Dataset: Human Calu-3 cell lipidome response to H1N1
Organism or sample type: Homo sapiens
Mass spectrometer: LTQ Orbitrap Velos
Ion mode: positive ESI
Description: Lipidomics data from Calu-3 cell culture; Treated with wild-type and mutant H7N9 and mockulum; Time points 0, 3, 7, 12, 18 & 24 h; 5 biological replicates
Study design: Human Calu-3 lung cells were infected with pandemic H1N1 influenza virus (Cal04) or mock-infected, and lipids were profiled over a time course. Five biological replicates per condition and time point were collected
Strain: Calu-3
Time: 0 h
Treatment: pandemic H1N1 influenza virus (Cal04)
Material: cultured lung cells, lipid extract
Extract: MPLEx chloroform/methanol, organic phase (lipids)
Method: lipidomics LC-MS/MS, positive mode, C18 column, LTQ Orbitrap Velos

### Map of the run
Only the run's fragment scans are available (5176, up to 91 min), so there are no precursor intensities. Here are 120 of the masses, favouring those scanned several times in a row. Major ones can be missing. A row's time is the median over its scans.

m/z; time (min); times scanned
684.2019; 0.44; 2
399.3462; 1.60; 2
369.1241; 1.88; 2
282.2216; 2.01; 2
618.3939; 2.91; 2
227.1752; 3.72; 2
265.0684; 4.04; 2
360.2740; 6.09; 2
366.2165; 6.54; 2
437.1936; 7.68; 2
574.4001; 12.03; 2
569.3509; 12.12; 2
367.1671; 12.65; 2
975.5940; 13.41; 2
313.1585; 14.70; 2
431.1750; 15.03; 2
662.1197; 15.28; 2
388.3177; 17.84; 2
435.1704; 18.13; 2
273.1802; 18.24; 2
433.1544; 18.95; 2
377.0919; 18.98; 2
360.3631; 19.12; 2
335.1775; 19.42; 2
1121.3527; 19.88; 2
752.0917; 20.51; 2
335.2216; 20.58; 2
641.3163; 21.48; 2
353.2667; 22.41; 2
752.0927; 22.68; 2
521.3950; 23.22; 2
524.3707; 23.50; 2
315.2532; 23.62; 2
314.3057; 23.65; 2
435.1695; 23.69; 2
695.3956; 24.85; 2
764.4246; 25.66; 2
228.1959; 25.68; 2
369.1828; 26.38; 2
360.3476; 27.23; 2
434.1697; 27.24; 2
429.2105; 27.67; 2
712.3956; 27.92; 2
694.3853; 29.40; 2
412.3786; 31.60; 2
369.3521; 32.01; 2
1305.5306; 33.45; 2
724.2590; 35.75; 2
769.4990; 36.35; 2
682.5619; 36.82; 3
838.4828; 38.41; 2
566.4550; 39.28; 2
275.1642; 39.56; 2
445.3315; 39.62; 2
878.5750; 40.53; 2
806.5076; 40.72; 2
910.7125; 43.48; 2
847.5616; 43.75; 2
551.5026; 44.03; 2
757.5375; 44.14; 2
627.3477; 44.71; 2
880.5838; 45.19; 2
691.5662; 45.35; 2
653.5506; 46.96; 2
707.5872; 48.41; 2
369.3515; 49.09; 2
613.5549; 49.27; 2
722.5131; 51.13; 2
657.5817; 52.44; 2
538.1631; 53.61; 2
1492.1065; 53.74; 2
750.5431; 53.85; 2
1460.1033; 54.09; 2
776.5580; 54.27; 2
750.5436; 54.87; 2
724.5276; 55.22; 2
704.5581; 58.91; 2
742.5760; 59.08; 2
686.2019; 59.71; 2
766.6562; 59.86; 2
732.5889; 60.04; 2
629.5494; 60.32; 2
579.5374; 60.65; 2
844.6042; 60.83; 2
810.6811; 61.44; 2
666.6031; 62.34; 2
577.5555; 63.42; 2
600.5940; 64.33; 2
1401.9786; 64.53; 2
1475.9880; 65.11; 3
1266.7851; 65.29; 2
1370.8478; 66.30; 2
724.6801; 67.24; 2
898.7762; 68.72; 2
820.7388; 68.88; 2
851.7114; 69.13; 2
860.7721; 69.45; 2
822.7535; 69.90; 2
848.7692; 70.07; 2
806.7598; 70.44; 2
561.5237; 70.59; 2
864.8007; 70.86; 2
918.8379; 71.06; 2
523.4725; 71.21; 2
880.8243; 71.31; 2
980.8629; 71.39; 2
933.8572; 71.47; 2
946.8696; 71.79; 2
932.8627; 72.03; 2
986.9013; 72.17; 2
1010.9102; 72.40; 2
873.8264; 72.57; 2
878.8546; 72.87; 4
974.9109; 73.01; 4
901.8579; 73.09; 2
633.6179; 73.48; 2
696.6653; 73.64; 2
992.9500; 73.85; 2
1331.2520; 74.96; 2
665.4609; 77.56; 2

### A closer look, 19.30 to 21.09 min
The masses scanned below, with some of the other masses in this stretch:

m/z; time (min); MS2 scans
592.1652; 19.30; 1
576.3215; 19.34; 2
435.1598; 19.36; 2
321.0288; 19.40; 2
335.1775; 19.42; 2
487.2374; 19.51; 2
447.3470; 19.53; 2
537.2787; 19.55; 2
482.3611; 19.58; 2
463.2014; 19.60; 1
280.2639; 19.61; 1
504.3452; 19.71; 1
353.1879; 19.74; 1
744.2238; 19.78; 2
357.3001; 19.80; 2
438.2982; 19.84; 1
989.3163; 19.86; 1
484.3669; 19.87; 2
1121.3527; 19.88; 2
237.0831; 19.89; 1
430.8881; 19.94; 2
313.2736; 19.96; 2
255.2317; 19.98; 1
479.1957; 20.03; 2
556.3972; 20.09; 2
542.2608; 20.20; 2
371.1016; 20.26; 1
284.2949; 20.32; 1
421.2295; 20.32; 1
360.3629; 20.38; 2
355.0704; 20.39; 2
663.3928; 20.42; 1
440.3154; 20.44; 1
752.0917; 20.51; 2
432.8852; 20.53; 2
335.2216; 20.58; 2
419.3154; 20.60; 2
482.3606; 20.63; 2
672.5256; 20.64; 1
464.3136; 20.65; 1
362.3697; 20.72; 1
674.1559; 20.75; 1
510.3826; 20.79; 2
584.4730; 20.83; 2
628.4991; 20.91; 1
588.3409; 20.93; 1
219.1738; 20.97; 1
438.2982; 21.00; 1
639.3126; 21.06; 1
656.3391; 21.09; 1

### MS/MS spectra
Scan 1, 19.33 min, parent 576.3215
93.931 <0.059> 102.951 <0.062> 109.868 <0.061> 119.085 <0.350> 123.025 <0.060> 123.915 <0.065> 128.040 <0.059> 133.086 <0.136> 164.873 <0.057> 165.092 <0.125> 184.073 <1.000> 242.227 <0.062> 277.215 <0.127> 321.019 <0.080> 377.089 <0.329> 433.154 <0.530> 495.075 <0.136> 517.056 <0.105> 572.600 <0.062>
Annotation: Small ions: 133.086 C6H13O3+, 119.085 C9H11+. No confident formula. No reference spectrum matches.

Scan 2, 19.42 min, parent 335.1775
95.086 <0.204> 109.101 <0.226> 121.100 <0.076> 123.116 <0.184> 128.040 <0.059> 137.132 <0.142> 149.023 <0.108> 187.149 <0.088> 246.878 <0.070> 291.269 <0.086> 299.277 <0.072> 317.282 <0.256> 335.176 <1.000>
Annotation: Small ions: 137.132 C10H17+, 123.116 C9H15+, 109.101 C8H13+, 95.086 C7H11+. No confident formula. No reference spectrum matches.

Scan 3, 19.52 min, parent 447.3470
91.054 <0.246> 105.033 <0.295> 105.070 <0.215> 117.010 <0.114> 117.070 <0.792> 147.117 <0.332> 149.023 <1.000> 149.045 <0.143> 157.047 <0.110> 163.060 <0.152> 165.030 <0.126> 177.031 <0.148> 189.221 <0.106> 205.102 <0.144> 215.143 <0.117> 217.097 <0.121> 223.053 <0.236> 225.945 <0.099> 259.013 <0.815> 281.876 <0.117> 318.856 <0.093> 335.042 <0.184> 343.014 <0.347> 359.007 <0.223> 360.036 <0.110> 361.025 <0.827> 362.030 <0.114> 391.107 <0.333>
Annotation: C28H47O4+; most likely C28H46O4 as [M+H]+. No structure assigned.

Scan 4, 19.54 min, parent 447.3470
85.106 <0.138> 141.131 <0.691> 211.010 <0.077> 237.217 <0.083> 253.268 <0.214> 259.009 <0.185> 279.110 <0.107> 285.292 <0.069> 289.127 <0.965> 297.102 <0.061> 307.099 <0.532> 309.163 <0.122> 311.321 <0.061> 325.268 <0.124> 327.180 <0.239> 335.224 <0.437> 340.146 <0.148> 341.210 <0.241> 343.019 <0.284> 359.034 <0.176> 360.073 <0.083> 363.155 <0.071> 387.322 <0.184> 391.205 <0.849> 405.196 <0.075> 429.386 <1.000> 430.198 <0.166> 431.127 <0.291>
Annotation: Tentative composition C28H47O4+. Much of the strong signal is not assigned to this ion.

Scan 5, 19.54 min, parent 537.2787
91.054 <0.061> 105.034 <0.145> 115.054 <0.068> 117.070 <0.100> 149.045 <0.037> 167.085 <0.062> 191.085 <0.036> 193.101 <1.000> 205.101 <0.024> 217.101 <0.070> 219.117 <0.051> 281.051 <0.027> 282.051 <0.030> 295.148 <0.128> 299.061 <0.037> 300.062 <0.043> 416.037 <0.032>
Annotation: Small ions: 117.070 C9H9+, 115.054 C9H7+, 91.054 C7H7+. No confident formula. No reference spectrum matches.

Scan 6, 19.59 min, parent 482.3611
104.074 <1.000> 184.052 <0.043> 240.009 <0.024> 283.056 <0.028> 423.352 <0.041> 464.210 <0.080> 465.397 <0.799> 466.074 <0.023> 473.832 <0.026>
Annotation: Ion formula C24H53NO6P+; adduct and structure open. A better scan would help confirm this.

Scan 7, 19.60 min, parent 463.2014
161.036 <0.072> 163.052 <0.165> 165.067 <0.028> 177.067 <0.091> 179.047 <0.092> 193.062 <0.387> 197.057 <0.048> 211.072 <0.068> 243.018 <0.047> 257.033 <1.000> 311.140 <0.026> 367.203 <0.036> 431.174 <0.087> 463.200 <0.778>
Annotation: Tentative formulas, best first: C21H37O7P2+ 0.19. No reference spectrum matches.

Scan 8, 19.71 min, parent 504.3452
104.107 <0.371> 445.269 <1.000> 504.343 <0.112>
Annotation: A weak lead: LPC O-16:0, C24H52NO6P, [M+Na]+. (p = 0.51).
Assigned peaks:
  504.343 = precursor
  445.269 = C21H43NaO6P+ (C3H9N lost)
  104.107 = C5H14NO+

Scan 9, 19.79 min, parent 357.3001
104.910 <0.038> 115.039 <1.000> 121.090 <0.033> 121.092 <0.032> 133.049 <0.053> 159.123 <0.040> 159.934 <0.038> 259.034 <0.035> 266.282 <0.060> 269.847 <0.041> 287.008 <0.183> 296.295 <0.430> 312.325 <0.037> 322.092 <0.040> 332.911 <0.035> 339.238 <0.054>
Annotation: C21H41O4+; most likely C21H40O4 as [M+H]+. No structure assigned. A better scan would help confirm this. (p = 0.73).
Assigned peaks:
  133.049 = C5H9O4+
  115.039 = C5H7O3+

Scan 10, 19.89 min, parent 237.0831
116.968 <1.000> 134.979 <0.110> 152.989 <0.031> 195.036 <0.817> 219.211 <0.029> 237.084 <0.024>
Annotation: Reads as inorganic or metal-containing ion. (p = 0.93)

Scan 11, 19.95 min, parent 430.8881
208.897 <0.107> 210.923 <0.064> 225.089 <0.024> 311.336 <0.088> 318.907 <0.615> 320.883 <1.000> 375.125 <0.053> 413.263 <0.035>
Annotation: Reads as inorganic or metal-containing ion. A better scan would help confirm this. (p = 0.78)

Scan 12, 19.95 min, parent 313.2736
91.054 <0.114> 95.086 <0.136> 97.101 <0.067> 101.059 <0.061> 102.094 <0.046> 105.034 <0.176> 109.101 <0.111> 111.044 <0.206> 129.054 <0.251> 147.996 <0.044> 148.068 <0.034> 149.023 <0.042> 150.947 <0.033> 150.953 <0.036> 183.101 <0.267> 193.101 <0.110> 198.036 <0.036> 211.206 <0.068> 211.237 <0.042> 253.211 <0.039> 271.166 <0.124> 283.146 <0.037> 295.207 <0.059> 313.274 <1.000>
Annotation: Ion formula C19H37O3+; adduct and structure open. A better scan would help confirm this.

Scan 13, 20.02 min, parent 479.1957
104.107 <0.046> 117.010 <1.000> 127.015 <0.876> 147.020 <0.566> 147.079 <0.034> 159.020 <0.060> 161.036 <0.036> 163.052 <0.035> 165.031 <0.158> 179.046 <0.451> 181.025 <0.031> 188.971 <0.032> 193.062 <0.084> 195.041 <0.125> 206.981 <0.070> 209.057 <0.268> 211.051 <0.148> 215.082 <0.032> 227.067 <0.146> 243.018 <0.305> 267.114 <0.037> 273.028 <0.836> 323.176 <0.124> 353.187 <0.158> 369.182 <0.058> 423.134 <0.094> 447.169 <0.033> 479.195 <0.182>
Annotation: C21H37O8P2+; most likely C21H36O8P2 as [M+H]+. No structure assigned. (p = 0.80).
Candidates for C21H36O8P2 [M+H]+, with the chance of each:
  COP(=O)(OC)OCC1(CO)COP(Oc2ccc(C(C)(C)C)cc2C(C)(C)C)OC1 (in silico), p=0.13
  not listed, p=0.87
Assigned peaks:
  479.195 = precursor
  423.134 = C17H29O8P2+ (C4H8 lost)
  369.182 = C19H30O5P+
  353.187 = C19H30O4P+
  323.176 = C18H28O3P+
  273.028 = C7H15O7P2+
  243.018 = C6H13O6P2+
  211.051 = C10H12O3P+
  209.057 = C7H14O5P+
  206.981 = C2H9O7P2+
  195.041 = C6H12O5P+
  193.062 = C7H14O4P+
  179.046 = C6H12O4P+
  165.031 = C5H10O4P+
  159.020 = C6H8O3P+
  147.020 = C5H8O3P+
  127.015 = C2H8O4P+

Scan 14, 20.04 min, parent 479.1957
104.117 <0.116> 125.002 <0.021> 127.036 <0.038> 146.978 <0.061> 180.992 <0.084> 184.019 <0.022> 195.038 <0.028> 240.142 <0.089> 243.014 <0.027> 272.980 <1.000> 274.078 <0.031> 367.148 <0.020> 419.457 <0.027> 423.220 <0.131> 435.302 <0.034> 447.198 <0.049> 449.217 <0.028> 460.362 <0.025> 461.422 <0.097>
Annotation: Tentative composition C21H37O8P2+. A better scan would help confirm this. Much of the strong signal is not assigned to this ion.

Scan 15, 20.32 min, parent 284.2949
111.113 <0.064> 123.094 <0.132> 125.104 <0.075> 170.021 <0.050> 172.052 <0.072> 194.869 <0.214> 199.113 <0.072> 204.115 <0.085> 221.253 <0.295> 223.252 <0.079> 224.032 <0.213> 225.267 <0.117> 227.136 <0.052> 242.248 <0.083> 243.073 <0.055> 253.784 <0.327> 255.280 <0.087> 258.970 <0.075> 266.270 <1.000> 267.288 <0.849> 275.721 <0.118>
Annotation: Ion formula C18H38NO+; adduct and structure open.

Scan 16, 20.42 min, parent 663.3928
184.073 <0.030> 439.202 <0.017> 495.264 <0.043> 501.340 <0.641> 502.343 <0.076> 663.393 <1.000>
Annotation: C31H60NaO13+; most likely C31H60O13 as [M+Na]+. No structure assigned. (p = 0.73).
Candidates for C31H60O13 [M+Na]+, with the chance of each:
  CCCCCCCCCCCCCCCCOCC(O)COC1OC(CO)C(O)C(OC2OC(CO)C(O)C(O)C2O)C1O, p=0.38
  CCCCCCCCCCCCCCCCOCC(O)COC1OC(CO)C(OC2OC(CO)C(O)C(O)C2O)C(O)C1O, p=0.08
  CCCCCCCCCCCCCCCCOC(COC1OC(C(O)CO)C(O)C1O)COC1OC(C(O)CO)C(O)C1O, p=0.06
  not listed, p=0.48
Assigned peaks:
  663.393 = precursor
  501.340 = C25H50NaO8+

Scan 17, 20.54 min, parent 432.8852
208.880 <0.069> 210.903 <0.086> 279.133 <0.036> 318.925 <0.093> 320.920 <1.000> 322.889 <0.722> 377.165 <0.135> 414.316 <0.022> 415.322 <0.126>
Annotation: Reads as inorganic or metal-containing ion. A better scan would help confirm this. (p = 0.78)

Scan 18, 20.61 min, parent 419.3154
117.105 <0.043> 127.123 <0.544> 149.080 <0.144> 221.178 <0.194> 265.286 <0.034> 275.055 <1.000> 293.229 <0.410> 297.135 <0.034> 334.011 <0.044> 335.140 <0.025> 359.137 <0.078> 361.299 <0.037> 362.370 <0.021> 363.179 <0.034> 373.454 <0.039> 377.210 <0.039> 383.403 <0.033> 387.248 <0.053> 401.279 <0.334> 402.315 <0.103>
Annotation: Tentative composition C26H43O4+. A better scan would help confirm this. Much of the strong signal is not assigned to this ion.

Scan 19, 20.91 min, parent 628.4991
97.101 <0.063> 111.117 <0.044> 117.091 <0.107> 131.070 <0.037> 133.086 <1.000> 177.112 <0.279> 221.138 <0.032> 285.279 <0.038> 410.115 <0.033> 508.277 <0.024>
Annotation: [M+NH4]+ of C32H66O10; a weak lead is CCCCCCCCCCCCCCOCCOCCOCCOCCOCCOCCOCCOCCOCCO or something close to it. (p = 0.50). Likely class: Organooxygen compounds.
Candidates for C32H66O10 [M+NH4]+, with the chance of each:
  CCCCCCCCCCCCCCOCCOCCOCCOCCOCCOCCOCCOCCOCCO, p=0.39
  not listed, p=0.61
Assigned peaks:
  177.112 = C8H17O4+
  133.086 = C6H13O3+
  117.091 = C6H13O2+
  111.117 = C8H15+
  97.101 = C7H13+

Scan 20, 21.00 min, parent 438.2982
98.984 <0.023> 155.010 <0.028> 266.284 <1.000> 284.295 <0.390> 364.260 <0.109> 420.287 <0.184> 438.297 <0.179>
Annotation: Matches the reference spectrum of LPE O-16:1: C21H44NO6P, ion [M+H]+. Class: ether lysophosphatidylethanolamine.
Assigned peaks:
  438.297 = precursor
  420.287 = C21H43NO5P+ (H2O lost)
  364.260 = C18H39NO4P+ (C3H6O2 lost)
  284.295 = C18H38NO+
  266.284 = C18H36N+
  155.010 = C3H8O5P+
  98.984 = H4O4P+

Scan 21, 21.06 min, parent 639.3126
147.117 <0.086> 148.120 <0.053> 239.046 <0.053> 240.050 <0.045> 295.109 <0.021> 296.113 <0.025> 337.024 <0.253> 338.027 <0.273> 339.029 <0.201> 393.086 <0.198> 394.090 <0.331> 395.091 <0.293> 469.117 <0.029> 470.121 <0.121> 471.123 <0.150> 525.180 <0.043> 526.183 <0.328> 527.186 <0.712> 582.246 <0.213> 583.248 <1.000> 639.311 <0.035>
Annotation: Mass differences fit C4H8 to 583.248. Small ions: 147.117 C11H15+. Tentative formulas, best first: C31H47N2O12+ 0.10. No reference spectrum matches.

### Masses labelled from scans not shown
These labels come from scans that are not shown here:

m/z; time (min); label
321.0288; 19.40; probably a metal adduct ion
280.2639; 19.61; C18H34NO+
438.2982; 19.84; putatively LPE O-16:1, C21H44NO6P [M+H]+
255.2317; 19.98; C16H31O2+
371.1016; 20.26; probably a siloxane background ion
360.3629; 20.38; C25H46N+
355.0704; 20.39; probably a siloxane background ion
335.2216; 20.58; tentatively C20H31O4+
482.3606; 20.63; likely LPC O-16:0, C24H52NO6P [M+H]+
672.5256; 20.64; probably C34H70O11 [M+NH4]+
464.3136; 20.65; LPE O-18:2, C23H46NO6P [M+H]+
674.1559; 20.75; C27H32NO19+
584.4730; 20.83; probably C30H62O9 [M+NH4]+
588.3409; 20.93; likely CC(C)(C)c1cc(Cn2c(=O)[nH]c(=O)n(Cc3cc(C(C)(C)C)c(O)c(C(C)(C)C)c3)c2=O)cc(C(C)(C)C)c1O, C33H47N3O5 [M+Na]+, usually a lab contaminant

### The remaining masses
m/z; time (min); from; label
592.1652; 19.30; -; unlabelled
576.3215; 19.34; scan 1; unlabelled
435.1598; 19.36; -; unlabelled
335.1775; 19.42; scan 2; unlabelled
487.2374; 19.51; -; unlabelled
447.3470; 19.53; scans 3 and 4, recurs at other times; probably C28H46O4 [M+H]+ (perhaps background, or a peak's tail)
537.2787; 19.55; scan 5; unlabelled
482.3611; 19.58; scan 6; probably C24H53NO6P+
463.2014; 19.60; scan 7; unlabelled
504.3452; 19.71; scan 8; tentatively LPC O-16:0, C24H52NO6P [M+Na]+
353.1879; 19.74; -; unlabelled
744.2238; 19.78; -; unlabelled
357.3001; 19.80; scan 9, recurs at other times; probably C21H40O4 [M+H]+ (perhaps background, or a peak's tail)
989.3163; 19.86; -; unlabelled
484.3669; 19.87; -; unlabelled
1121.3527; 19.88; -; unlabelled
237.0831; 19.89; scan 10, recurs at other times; probably an inorganic or metal-containing ion (perhaps background, or a peak's tail)
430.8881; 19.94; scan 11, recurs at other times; probably an inorganic or metal-containing ion (perhaps background, or a peak's tail)
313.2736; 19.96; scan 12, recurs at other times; probably C19H37O3+ (perhaps background, or a peak's tail)
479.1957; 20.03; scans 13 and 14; probably C21H36O8P2 [M+H]+
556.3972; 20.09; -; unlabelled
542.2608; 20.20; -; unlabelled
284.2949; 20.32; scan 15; probably C18H38NO+
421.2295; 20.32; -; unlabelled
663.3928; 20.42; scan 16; probably C31H60O13 [M+Na]+
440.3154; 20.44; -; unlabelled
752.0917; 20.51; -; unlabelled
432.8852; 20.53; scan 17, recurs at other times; probably an inorganic or metal-containing ion (perhaps background, or a peak's tail)
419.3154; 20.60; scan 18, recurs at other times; tentatively C26H43O4+ (the spectrum may be mixed) (perhaps background, or a peak's tail)
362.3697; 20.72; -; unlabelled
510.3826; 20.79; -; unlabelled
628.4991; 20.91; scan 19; tentatively CCCCCCCCCCCCCCOCCOCCOCCOCCOCCOCCOCCOCCOCCO or an isomer, C32H66O10 [M+NH4]+, usually a lab contaminant
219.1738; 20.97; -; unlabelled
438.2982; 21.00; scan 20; putatively LPE O-16:1, C21H44NO6P [M+H]+
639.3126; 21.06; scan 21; unlabelled
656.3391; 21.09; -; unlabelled